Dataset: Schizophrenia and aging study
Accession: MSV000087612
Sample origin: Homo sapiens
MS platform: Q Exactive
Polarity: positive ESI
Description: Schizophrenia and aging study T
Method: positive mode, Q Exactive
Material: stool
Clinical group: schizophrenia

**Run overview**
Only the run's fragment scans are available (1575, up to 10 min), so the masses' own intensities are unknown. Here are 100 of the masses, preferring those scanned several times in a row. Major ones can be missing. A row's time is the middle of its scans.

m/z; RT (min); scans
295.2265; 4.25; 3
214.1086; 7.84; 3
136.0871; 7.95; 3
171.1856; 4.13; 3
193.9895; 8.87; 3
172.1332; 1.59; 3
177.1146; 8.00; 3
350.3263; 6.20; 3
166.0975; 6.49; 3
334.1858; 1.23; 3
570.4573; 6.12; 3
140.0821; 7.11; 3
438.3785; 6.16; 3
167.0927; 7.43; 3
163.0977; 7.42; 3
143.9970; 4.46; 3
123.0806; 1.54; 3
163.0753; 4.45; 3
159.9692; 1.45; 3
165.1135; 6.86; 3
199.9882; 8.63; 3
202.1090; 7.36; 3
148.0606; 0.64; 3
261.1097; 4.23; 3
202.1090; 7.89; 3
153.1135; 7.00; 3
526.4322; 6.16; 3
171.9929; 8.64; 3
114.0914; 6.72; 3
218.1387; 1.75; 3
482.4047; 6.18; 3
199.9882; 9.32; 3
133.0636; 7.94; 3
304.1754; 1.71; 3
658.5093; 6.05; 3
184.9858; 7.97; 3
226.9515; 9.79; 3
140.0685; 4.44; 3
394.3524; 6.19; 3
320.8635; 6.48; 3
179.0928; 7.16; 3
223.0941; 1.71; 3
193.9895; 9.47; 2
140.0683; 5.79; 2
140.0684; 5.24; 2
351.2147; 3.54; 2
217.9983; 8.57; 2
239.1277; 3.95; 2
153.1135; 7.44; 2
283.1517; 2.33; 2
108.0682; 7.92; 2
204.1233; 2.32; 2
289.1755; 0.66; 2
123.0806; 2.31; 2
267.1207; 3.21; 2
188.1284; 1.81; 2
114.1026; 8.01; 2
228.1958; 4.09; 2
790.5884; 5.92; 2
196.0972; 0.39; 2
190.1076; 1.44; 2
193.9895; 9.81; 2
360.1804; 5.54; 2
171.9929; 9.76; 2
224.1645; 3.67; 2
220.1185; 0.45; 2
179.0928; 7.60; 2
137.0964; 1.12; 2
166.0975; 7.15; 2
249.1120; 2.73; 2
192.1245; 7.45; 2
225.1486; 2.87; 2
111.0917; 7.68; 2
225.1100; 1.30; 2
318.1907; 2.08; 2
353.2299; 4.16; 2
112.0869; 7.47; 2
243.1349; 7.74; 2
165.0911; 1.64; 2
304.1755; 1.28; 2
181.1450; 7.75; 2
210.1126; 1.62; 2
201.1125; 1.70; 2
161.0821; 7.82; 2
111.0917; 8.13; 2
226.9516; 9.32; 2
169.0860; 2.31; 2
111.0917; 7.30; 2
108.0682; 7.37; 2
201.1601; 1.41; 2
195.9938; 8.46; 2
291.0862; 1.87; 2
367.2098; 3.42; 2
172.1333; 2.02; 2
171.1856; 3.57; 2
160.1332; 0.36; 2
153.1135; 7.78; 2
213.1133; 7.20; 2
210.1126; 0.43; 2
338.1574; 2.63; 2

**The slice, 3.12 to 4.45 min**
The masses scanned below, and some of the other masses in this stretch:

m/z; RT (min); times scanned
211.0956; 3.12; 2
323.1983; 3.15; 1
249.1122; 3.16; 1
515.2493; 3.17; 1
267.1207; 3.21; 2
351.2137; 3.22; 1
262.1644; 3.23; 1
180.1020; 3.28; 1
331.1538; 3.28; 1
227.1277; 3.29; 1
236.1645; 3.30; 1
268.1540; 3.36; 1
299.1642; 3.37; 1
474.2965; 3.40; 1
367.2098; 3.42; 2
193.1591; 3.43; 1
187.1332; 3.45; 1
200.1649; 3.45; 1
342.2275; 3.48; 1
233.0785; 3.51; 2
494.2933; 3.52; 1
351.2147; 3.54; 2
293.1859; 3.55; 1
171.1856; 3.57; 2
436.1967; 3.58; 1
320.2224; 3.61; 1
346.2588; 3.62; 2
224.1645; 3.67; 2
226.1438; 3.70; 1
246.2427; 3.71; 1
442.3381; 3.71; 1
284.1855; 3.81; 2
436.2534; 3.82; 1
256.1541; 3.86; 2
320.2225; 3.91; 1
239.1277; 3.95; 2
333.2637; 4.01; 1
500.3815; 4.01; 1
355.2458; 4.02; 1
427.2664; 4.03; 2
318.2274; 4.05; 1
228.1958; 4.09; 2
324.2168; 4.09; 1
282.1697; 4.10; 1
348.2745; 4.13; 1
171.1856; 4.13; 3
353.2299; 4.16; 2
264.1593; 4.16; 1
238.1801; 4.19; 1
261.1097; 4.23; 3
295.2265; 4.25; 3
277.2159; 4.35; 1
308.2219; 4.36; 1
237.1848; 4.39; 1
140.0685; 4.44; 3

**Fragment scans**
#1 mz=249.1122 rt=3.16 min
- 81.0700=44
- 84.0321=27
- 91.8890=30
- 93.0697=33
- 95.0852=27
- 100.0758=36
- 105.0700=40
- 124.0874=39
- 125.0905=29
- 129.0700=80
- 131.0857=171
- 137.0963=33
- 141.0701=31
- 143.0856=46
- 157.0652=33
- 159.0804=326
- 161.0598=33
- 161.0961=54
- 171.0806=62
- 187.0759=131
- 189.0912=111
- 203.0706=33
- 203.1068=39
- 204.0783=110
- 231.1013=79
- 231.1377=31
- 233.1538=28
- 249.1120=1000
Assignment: Ion formula C14H17O4+; adduct and structure open. Confidence 1.00.
Peak assignments: m/z 81.0700 C6H9+ | m/z 93.0697 C7H9+ | m/z 95.0852 C7H11+ | m/z 105.0700 C8H9+ | m/z 129.0700 C10H9+ | m/z 131.0857 C10H11+ | m/z 137.0963 C9H13O+ | m/z 141.0701 C11H9+ | m/z 143.0856 C11H11+ | m/z 157.0652 C11H9O+ (loss of C3H8O3) | m/z 159.0804 C11H11O+ (loss of C3H6O3) | m/z 161.0598 C10H9O2+ (loss of C4H8O2) | m/z 161.0961 C11H13O+ (loss of C3H4O3) | m/z 171.0806 C12H11O+ (loss of C2H6O3) | m/z 187.0759 C12H11O2+ (loss of C2H6O2) | m/z 189.0912 C12H13O2+ (loss of C2H4O2) | m/z 203.0706 C12H11O3+ (loss of C2H6O) | m/z 203.1068 C13H15O2+ (loss of CH2O2) | m/z 204.0783 C12H12O3+• | m/z 231.1013 C14H15O3+ (loss of H2O) | m/z 249.1120 precursor

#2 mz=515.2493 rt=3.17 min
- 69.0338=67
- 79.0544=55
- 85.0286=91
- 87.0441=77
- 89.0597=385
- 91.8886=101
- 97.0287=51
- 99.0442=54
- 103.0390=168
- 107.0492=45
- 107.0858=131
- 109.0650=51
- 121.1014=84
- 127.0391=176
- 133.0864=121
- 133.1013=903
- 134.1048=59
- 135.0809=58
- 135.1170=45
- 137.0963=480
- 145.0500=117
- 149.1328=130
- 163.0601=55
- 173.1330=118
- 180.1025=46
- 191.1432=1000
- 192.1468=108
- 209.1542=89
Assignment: C25H39O11+; most likely C25H38O11 as [M+H]+. No structure assigned. Confidence 0.97. Class: Saccharolipids.
Structure candidates for C25H38O11 [M+H]+, most likely first: CC1=CC(=O)CC(C)(C)C1C=CC(C)OC1OC(CO)C(O)C(OC(=O)CC(C)(O)CC(=O)O)C1O (in silico) (0.08) | CC1=CC(=O)CC(C)(C)C1C=CC(C)OC1OC(COC(=O)CC(C)(O)CC(=O)O)C(O)C(O)C1O (in silico) (0.07) | other (0.85)
Peak assignments: m/z 69.0338 C4H5O+ | m/z 79.0544 C6H7+ | m/z 85.0286 C4H5O2+ | m/z 87.0441 C4H7O2+ | m/z 89.0597 C4H9O2+ | m/z 97.0287 C5H5O2+ | m/z 99.0442 C5H7O2+ | m/z 103.0390 C4H7O3+ | m/z 107.0492 C7H7O+ | m/z 107.0858 C8H11+ | m/z 109.0650 C7H9O+ | m/z 121.1014 C9H13+ | m/z 127.0391 C6H7O3+ | m/z 133.0864 C6H13O3+ | m/z 133.1013 C10H13+ | m/z 135.0809 C9H11O+ | m/z 135.1170 C10H15+ | m/z 137.0963 C9H13O+ | m/z 145.0500 C6H9O4+ | m/z 149.1328 C11H17+ | m/z 163.0601 C6H11O5+ | m/z 173.1330 C13H17+ | m/z 191.1432 C13H19O+ | m/z 209.1542 C13H21O2+

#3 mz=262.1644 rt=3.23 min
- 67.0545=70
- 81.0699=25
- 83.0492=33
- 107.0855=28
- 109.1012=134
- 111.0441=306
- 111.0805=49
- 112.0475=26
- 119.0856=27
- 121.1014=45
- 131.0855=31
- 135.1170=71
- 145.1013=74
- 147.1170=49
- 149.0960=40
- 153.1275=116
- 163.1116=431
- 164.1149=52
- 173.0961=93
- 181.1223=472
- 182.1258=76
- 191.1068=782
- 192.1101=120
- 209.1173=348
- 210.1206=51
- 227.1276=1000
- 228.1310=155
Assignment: C12H24NO5+; most likely C12H20O5 as [M+NH4]+. No structure assigned. Confidence 0.99.
Peak assignments: m/z 67.0545 C5H7+ | m/z 109.1012 C8H13+ | m/z 111.0441 C6H7O2+ | m/z 111.0805 C7H11O+ | m/z 121.1014 C9H13+ | m/z 135.1170 C10H15+ | m/z 145.1013 C11H13+ | m/z 147.1170 C11H15+ | m/z 149.0960 C10H13O+ | m/z 153.1275 C10H17O+ | m/z 163.1116 C11H15O+ | m/z 173.0961 C12H13O+ | m/z 181.1223 C11H17O2+ | m/z 191.1068 C12H15O2+ | m/z 209.1173 C12H17O3+ (loss of 2 H2O + NH3) | m/z 227.1276 C12H19O4+ (loss of H2O + NH3)

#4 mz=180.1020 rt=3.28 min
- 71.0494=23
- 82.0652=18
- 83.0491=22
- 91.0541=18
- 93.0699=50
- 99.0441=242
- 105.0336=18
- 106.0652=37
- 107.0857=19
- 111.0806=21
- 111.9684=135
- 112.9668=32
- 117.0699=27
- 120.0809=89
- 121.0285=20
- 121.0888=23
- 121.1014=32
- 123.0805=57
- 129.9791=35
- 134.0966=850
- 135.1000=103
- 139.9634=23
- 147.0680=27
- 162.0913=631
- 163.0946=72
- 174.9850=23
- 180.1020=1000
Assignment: Ion formula C10H14NO2+; adduct and structure open. Confidence 1.00.
Peak assignments: m/z 93.0699 C7H9+ (loss of C3H5NO2) | m/z 99.0441 C5H7O2+ (loss of C5H7N) | m/z 106.0652 C7H8N+ (loss of C3H6O2) | m/z 120.0809 C8H10N+ (loss of C2H4O2) | m/z 123.0805 C8H11O+ (loss of C2H3NO) | m/z 134.0966 C9H12N+ (loss of CH2O2) | m/z 162.0913 C10H12NO+ (loss of H2O) | m/z 180.1020 precursor

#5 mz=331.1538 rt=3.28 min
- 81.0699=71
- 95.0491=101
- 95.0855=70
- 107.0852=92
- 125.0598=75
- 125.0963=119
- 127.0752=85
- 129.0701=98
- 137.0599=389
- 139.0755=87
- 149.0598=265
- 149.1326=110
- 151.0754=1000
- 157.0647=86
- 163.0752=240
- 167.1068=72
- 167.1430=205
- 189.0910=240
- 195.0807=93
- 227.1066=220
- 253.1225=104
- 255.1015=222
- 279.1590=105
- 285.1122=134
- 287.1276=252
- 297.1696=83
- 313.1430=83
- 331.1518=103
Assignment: Ion formula C19H23O5+; adduct and structure open. Confidence 1.00.
Peak assignments: m/z 81.0699 C6H9+ | m/z 95.0491 C6H7O+ | m/z 95.0855 C7H11+ | m/z 107.0852 C8H11+ | m/z 125.0598 C7H9O2+ | m/z 125.0963 C8H13O+ | m/z 127.0752 C7H11O2+ | m/z 129.0701 C10H9+ | m/z 137.0599 C8H9O2+ | m/z 139.0755 C8H11O2+ | m/z 149.0598 C9H9O2+ | m/z 149.1326 C11H17+ | m/z 151.0754 C9H11O2+ | m/z 157.0647 C11H9O+ | m/z 163.0752 C10H11O2+ | m/z 167.1068 C10H15O2+ | m/z 167.1430 C11H19O+ | m/z 189.0910 C12H13O2+ | m/z 195.0807 C14H11O+ | m/z 227.1066 C15H15O2+ | m/z 253.1225 C17H17O2+ (loss of C2H6O3) | m/z 255.1015 C16H15O3+ (loss of C3H8O2) | m/z 285.1122 C17H17O4+ (loss of C2H6O) | m/z 287.1276 C17H19O4+ (loss of C2H4O) | m/z 313.1430 C19H21O4+ (loss of H2O) | m/z 331.1518 precursor

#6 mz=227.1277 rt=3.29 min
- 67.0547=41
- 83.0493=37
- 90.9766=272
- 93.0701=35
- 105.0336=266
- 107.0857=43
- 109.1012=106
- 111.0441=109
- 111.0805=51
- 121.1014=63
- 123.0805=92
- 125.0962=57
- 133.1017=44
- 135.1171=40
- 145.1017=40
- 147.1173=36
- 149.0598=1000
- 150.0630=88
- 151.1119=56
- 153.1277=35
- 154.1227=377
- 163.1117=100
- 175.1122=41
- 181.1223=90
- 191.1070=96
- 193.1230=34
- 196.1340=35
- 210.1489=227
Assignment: Ion formula C12H19O4+; adduct and structure open. May be an in-source fragment. Confidence 1.00.
Peak assignments: m/z 67.0547 C5H7+ | m/z 105.0336 C7H5O+ | m/z 107.0857 C8H11+ | m/z 109.1012 C8H13+ | m/z 111.0441 C6H7O2+ | m/z 111.0805 C7H11O+ | m/z 121.1014 C9H13+ | m/z 123.0805 C8H11O+ | m/z 125.0962 C8H13O+ | m/z 133.1017 C10H13+ (loss of C2H6O4) | m/z 145.1017 C11H13+ | m/z 149.0598 C9H9O2+ | m/z 151.1119 C10H15O+ (loss of C2H4O3) | m/z 163.1117 C11H15O+ (loss of CH2O2 + H2O) | m/z 181.1223 C11H17O2+ (loss of CH2O2) | m/z 191.1070 C12H15O2+ (loss of 2 H2O)

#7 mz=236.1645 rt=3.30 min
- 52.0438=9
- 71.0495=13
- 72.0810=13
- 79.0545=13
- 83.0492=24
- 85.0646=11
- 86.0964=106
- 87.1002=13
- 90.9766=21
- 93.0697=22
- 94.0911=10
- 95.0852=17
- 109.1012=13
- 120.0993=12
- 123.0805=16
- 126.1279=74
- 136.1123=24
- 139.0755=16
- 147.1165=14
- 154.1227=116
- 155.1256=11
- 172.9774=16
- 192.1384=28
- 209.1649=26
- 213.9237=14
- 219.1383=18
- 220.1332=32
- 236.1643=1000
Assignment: C14H22NO2+; most likely C14H21NO2 as [M+H]+. No structure assigned. Confidence 0.84.
Peak assignments: m/z 71.0495 C4H7O+ | m/z 72.0810 C4H10N+ | m/z 79.0545 C6H7+ | m/z 83.0492 C5H7O+ | m/z 85.0646 C5H9O+ | m/z 86.0964 C5H12N+ | m/z 93.0697 C7H9+ | m/z 95.0852 C7H11+ | m/z 109.1012 C8H13+ | m/z 123.0805 C8H11O+ | m/z 126.1279 C8H16N+ | m/z 136.1123 C9H14N+ | m/z 139.0755 C8H11O2+ (loss of C6H11N) | m/z 147.1165 C11H15+ (loss of C3H7NO2) | m/z 154.1227 C9H16NO+ (loss of C5H6O) | m/z 192.1384 C12H18NO+ (loss of C2H4O) | m/z 219.1383 C14H19O2+ (loss of NH3) | m/z 220.1332 C13H18NO2+ (loss of CH4) | m/z 236.1643 precursor

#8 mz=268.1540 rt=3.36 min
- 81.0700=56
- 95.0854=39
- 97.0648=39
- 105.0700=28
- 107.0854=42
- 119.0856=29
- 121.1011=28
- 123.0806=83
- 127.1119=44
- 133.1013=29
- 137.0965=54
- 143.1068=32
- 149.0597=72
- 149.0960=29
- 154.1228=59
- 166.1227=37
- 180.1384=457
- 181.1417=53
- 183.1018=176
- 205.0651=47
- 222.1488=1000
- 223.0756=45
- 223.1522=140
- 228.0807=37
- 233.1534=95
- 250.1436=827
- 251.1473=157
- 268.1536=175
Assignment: C14H22NO4+; most likely C14H21NO4 as [M+H]+. No structure assigned. Confidence 0.91.
Peak assignments: m/z 81.0700 C6H9+ | m/z 107.0854 C8H11+ | m/z 123.0806 C8H11O+ | m/z 127.1119 C8H15O+ | m/z 137.0965 C9H13O+ | m/z 149.0597 C9H9O2+ | m/z 154.1228 C9H16NO+ | m/z 180.1384 C11H18NO+ (loss of C3H4O3) | m/z 183.1018 C10H15O3+ (loss of C4H7NO) | m/z 222.1488 C13H20NO2+ (loss of CH2O2) | m/z 250.1436 C14H20NO3+ (loss of H2O) | m/z 268.1536 precursor

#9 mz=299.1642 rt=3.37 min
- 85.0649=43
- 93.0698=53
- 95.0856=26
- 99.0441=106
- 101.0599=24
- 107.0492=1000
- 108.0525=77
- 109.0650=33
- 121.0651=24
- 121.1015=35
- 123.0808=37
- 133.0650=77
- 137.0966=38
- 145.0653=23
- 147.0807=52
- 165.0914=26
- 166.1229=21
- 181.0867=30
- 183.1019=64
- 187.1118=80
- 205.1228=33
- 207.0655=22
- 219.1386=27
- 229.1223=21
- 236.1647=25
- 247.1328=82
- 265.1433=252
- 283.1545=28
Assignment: Ion formula C19H23O3+; adduct and structure open. Confidence 1.00.
Peak assignments: m/z 85.0649 C5H9O+ | m/z 93.0698 C7H9+ | m/z 99.0441 C5H7O2+ | m/z 107.0492 C7H7O+ | m/z 133.0650 C9H9O+ | m/z 147.0807 C10H11O+ | m/z 183.1019 C10H15O3+ | m/z 187.1118 C13H15O+ | m/z 247.1328 C15H19O3+ (loss of C4H4)

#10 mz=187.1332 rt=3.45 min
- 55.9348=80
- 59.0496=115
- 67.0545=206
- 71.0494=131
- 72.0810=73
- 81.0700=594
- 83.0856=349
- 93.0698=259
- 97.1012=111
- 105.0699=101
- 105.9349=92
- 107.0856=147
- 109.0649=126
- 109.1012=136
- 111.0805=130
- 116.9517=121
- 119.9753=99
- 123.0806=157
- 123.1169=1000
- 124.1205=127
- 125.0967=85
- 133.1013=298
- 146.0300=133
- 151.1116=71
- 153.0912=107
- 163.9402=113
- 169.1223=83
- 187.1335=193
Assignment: Ion formula C10H19O3+; adduct and structure open. Confidence 1.00.
Peak assignments: m/z 59.0496 C3H7O+ | m/z 67.0545 C5H7+ | m/z 71.0494 C4H7O+ | m/z 81.0700 C6H9+ | m/z 83.0856 C6H11+ | m/z 93.0698 C7H9+ | m/z 97.1012 C7H13+ (loss of C3H6O3) | m/z 105.0699 C8H9+ | m/z 107.0856 C8H11+ | m/z 109.0649 C7H9O+ | m/z 109.1012 C8H13+ (loss of C2H6O3) | m/z 111.0805 C7H11O+ (loss of C3H8O2) | m/z 123.0806 C8H11O+ | m/z 123.1169 C9H15+ (loss of CH2O2 + H2O) | m/z 125.0967 C8H13O+ (loss of C2H6O2) | m/z 133.1013 C10H13+ (loss of 3 H2O) | m/z 151.1116 C10H15O+ (loss of 2 H2O) | m/z 153.0912 C9H13O2+ | m/z 169.1223 C10H17O2+ (loss of H2O) | m/z 187.1335 precursor

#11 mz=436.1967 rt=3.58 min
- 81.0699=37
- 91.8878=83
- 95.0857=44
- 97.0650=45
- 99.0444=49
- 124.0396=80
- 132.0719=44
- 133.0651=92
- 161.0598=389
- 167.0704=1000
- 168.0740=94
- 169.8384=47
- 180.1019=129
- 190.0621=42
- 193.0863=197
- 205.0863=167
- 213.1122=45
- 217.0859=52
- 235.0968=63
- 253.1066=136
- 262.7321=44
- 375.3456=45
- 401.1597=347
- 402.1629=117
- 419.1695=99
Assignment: C22H30NO8+; most likely C22H26O8 as [M+NH4]+. No structure assigned. Confidence 0.97.
Structure candidates for C22H26O8 [M+NH4]+, most likely first: 3,4-bis[(4-hydroxy-3,5-dimethoxyphenyl)methyl]oxolan-2-one, COc1cc(CC2COC(=O)C2Cc2cc(OC)c(O)c(OC)c2)cc(OC)c1O (in silico) (0.15) | other (0.85)
Peak assignments: m/z 95.0857 C7H11+ | m/z 97.0650 C6H9O+ | m/z 99.0444 C5H7O2+ | m/z 133.0651 C9H9O+ | m/z 161.0598 C10H9O2+ | m/z 167.0704 C9H11O3+ | m/z 180.1019 C10H14NO2+ | m/z 193.0863 C11H13O3+ | m/z 205.0863 C12H13O3+ | m/z 213.1122 C11H17O4+ | m/z 217.0859 C13H13O3+ | m/z 235.0968 C13H15O4+ | m/z 253.1066 C13H17O5+ | m/z 401.1597 C22H25O7+ (loss of H2O + NH3) | m/z 419.1695 C22H27O8+ (loss of NH3)

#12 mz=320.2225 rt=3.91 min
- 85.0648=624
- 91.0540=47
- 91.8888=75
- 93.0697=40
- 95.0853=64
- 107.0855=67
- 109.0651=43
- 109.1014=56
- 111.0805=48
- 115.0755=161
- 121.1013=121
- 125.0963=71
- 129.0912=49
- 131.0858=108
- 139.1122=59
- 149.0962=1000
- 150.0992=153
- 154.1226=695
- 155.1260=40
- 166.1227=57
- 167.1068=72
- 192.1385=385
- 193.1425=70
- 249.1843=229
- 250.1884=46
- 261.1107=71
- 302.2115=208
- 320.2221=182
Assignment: Ion formula C19H30NO3+; adduct and structure open. Confidence 0.99.
Peak assignments: m/z 85.0648 C5H9O+ | m/z 91.0540 C7H7+ | m/z 95.0853 C7H11+ | m/z 107.0855 C8H11+ | m/z 109.0651 C7H9O+ | m/z 109.1014 C8H13+ | m/z 111.0805 C7H11O+ | m/z 115.0755 C6H11O2+ | m/z 121.1013 C9H13+ | m/z 125.0963 C8H13O+ | m/z 129.0912 C7H13O2+ | m/z 131.0858 C10H11+ | m/z 139.1122 C9H15O+ | m/z 149.0962 C10H13O+ | m/z 154.1226 C9H16NO+ | m/z 166.1227 C10H16NO+ | m/z 167.1068 C10H15O2+ | m/z 192.1385 C12H18NO+ | m/z 249.1843 C16H25O2+ (loss of C3H5NO) | m/z 302.2115 C19H28NO2+ (loss of H2O) | m/z 320.2221 precursor

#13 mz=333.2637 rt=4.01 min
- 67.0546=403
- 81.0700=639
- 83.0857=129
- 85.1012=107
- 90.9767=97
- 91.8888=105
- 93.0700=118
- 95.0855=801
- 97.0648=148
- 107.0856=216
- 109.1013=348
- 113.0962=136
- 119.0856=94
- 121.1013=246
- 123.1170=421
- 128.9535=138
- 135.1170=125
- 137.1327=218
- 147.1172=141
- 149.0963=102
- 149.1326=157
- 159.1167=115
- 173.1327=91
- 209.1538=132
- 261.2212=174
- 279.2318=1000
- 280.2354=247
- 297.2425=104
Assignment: C18H37O5+; most likely C18H36O5 as [M+H]+. No structure assigned. Confidence 0.97. Class: Fatty Acyls.
Structure candidates for C18H36O5 [M+H]+, most likely first: CCCCCC(O)C(O)CC(O)CCCCCCCCC(=O)O (in silico) (0.05) | 9,10,13-trihydroxystearic acid, CCCCCC(O)CCC(O)C(O)CCCCCCCC(=O)O (0.04) | 9,12,13-trihydroxyoctadecanoic acid, CCCCCC(O)C(O)CCC(O)CCCCCCCC(=O)O (in silico) (0.03) | other (0.88)
Peak assignments: m/z 67.0546 C5H7+ | m/z 81.0700 C6H9+ | m/z 83.0857 C6H11+ | m/z 85.1012 C6H13+ | m/z 93.0700 C7H9+ | m/z 95.0855 C7H11+ | m/z 97.0648 C6H9O+ | m/z 107.0856 C8H11+ | m/z 109.1013 C8H13+ | m/z 113.0962 C7H13O+ | m/z 119.0856 C9H11+ | m/z 121.1013 C9H13+ | m/z 123.1170 C9H15+ | m/z 135.1170 C10H15+ | m/z 137.1327 C10H17+ | m/z 147.1172 C11H15+ | m/z 149.0963 C10H13O+ | m/z 149.1326 C11H17+ | m/z 159.1167 C12H15+ | m/z 173.1327 C13H17+ | m/z 261.2212 C18H29O+ | m/z 279.2318 C18H31O2+ (loss of 3 H2O) | m/z 297.2425 C18H33O3+ (loss of 2 H2O)

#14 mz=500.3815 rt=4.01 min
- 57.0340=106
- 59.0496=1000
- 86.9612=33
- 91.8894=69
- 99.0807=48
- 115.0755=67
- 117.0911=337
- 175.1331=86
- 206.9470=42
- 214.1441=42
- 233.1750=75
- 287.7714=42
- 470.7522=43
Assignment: [M+NH4]+ of C24H50O9, probably PPG (8), CC(O)COC(C)COC(C)COC(C)COC(C)COC(C)COC(C)COC(C)CO. Confidence 0.72.
Structure candidates for C24H50O9 [M+NH4]+, most likely first: PPG (8), CC(O)COC(C)COC(C)COC(C)COC(C)COC(C)COC(C)COC(C)CO (0.72) | CC(O)COC(C)COC(C)COC(C)COCC(C)OCC(C)OCC(C)OCC(C)O (0.06) | other (0.22)
Peak assignments: m/z 57.0340 C3H5O+ | m/z 59.0496 C3H7O+ | m/z 99.0807 C6H11O+ | m/z 115.0755 C6H11O2+ | m/z 117.0911 C6H13O2+ | m/z 175.1331 C9H19O3+ | m/z 214.1441 C11H20NO3+ | m/z 233.1750 C12H25O4+

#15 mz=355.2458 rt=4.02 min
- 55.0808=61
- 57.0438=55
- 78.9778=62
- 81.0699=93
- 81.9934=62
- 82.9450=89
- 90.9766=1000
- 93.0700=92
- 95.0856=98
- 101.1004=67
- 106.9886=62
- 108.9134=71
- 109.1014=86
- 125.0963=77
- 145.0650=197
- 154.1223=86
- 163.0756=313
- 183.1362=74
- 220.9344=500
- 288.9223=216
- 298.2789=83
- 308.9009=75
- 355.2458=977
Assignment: Elutes with scan 13, and the two masses fit one molecule, C18H36O5, as [M+H]+ there and [M+Na]+ here. Without that clue: Fragments with one fitting formula: 154.1223 C9H16NO+, 125.0963 C8H13O+, 109.1014 C8H13+, 95.0856 C7H11+, 93.0700 C7H9+, 81.0699 C6H9+. No formula scored well. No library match.

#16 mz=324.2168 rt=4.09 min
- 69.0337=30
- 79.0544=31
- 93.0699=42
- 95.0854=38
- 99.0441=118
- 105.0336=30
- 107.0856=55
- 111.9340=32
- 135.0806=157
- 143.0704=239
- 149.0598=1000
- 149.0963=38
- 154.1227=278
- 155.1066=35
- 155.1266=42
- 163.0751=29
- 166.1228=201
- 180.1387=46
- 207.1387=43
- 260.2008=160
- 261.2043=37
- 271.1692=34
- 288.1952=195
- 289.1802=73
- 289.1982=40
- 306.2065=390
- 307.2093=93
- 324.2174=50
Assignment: C18H30NO4+; most likely C18H29NO4 as [M+H]+. No structure assigned. Confidence 0.96.
Peak assignments: m/z 93.0699 C7H9+ | m/z 99.0441 C5H7O2+ | m/z 107.0856 C8H11+ | m/z 135.0806 C9H11O+ | m/z 143.0704 C7H11O3+ | m/z 149.0598 C9H9O2+ | m/z 154.1227 C9H16NO+ | m/z 166.1228 C10H16NO+ | m/z 180.1387 C11H18NO+ | m/z 207.1387 C13H19O2+ | m/z 260.2008 C17H26NO+ (loss of CH2O2 + H2O) | m/z 288.1952 C18H26NO2+ (loss of 2 H2O) | m/z 289.1802 C18H25O3+ (loss of H2O + NH3) | m/z 306.2065 C18H28NO3+ (loss of H2O) | m/z 324.2174 precursor

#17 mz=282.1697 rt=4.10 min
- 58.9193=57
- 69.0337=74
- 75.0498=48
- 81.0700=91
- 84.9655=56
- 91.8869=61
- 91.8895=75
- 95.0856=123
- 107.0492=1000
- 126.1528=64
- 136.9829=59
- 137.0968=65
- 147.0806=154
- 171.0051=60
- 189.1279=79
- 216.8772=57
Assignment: Ion formula C15H24NO4+; adduct and structure open. Confidence 0.98.
Peak assignments: m/z 69.0337 C4H5O+ | m/z 81.0700 C6H9+ | m/z 95.0856 C7H11+ | m/z 107.0492 C7H7O+ | m/z 137.0968 C9H13O+ | m/z 147.0806 C10H11O+ | m/z 189.1279 C13H17O+ (loss of C2H7NO3)

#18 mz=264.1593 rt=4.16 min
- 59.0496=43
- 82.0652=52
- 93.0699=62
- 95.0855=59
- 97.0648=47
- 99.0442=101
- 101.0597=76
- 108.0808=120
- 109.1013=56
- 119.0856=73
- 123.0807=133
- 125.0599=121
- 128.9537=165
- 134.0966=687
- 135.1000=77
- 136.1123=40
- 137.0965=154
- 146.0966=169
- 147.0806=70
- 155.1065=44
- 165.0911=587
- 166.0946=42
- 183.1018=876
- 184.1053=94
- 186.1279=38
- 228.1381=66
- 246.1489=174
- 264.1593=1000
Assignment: Ion formula C15H22NO3+; adduct and structure open. Confidence 0.99.
Peak assignments: m/z 59.0496 C3H7O+ | m/z 82.0652 C5H8N+ | m/z 93.0699 C7H9+ | m/z 95.0855 C7H11+ | m/z 97.0648 C6H9O+ | m/z 99.0442 C5H7O2+ | m/z 101.0597 C5H9O2+ | m/z 108.0808 C7H10N+ | m/z 109.1013 C8H13+ | m/z 119.0856 C9H11+ | m/z 123.0807 C8H11O+ | m/z 125.0599 C7H9O2+ | m/z 134.0966 C9H12N+ | m/z 136.1123 C9H14N+ | m/z 137.0965 C9H13O+ | m/z 146.0966 C10H12N+ | m/z 147.0806 C10H11O+ | m/z 155.1065 C9H15O2+ | m/z 165.0911 C10H13O2+ (loss of C5H9NO) | m/z 183.1018 C10H15O3+ (loss of C5H7N) | m/z 186.1279 C13H16N+ (loss of C2H6O3) | m/z 228.1381 C15H18NO+ (loss of 2 H2O) | m/z 246.1489 C15H20NO2+ (loss of H2O) | m/z 264.1593 precursor

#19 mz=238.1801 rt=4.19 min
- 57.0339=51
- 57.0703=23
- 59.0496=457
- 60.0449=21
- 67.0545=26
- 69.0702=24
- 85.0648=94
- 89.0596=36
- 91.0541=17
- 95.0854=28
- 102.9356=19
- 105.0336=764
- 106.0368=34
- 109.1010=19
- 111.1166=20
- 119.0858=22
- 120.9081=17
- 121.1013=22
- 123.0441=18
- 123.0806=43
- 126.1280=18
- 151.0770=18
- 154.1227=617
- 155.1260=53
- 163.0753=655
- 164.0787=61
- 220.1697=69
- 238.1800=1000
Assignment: Ion formula C14H24NO2+; adduct and structure open. Confidence 0.94.
Peak assignments: m/z 57.0339 C3H5O+ | m/z 59.0496 C3H7O+ | m/z 85.0648 C5H9O+ | m/z 105.0336 C7H5O+ | m/z 123.0806 C8H11O+ | m/z 154.1227 C9H16NO+ (loss of C5H8O) | m/z 220.1697 C14H22NO+ (loss of H2O) | m/z 238.1800 precursor

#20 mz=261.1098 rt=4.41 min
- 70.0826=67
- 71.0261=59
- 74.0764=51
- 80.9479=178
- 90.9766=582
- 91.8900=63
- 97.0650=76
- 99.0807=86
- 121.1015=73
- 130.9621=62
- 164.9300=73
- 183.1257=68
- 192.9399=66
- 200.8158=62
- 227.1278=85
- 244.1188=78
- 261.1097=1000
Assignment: Reads as inorganic or metal-containing ion. This scan alone may not settle the call. Confidence 0.78.

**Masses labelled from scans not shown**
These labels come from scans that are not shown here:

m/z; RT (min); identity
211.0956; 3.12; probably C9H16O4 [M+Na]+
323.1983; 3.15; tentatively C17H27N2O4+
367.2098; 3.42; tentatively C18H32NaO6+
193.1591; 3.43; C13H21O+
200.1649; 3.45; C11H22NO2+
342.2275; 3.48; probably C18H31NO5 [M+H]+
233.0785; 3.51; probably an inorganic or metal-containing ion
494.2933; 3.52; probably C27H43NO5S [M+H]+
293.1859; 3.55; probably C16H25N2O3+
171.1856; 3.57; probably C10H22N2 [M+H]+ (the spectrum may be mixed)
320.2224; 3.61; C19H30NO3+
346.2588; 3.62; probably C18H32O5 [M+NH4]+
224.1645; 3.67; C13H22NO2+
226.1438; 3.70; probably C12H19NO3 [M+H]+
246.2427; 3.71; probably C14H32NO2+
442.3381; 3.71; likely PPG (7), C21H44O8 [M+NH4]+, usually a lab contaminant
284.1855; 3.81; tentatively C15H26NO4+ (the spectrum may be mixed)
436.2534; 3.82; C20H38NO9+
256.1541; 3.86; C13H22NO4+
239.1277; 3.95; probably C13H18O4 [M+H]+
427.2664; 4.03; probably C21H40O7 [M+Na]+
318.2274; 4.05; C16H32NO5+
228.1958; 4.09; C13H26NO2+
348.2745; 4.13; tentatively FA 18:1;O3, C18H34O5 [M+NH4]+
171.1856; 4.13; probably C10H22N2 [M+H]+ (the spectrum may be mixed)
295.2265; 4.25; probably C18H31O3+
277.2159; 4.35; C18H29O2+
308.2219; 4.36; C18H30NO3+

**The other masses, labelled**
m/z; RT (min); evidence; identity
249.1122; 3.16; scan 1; C14H17O4+
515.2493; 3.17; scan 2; probably C25H38O11 [M+H]+
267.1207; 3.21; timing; probably [M+Na]+ of the molecule that gives 262.1644 (C12H20O5)
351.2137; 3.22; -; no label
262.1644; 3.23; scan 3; probably C12H20O5 [M+NH4]+
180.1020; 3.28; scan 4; C10H14NO2+
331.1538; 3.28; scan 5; C19H23O5+
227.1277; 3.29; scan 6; C12H19O4+
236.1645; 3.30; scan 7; probably C14H21NO2 [M+H]+
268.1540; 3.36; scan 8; probably C14H21NO4 [M+H]+
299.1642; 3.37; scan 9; C19H23O3+
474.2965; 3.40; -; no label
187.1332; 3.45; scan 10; C10H19O3+
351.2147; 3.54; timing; probably [M+Na]+ of the molecule that gives 346.2588 (C18H32O5)
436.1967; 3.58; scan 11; probably C22H26O8 [M+NH4]+
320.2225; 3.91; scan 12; C19H30NO3+
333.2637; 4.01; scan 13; probably C18H36O5 [M+H]+
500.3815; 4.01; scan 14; likely PPG (8), C24H50O9 [M+NH4]+, usually a lab contaminant
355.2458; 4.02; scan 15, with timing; probably [M+Na]+ of the molecule that gives 333.2637 (C18H36O5)
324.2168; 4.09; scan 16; probably C18H29NO4 [M+H]+
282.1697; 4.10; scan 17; C15H24NO4+
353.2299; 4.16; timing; probably [M+Na]+ of the molecule that gives 348.2745 (tentatively FA 18:1;O3)
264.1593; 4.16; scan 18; C15H22NO3+
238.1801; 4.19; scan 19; C14H24NO2+
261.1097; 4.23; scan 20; probably an inorganic or metal-containing ion
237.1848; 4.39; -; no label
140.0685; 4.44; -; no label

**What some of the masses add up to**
- At 3.23 min, 2 masses probably come from one molecule, C12H20O5: 262.1644 [M+NH4]+ and 267.1207 [M+Na]+.
- At 3.62 min, 2 masses probably come from one molecule, C18H32O5: 346.2588 [M+NH4]+ and 351.2147 [M+Na]+.
- At 4.01 min, 2 masses probably come from one molecule, C18H36O5: 333.2637 [M+H]+ and 355.2458 [M+Na]+.
- At 4.13 min, 2 masses probably come from one molecule, tentatively FA 18:1;O3 (C18H34O5): 348.2745 [M+NH4]+ and 353.2299 [M+Na]+.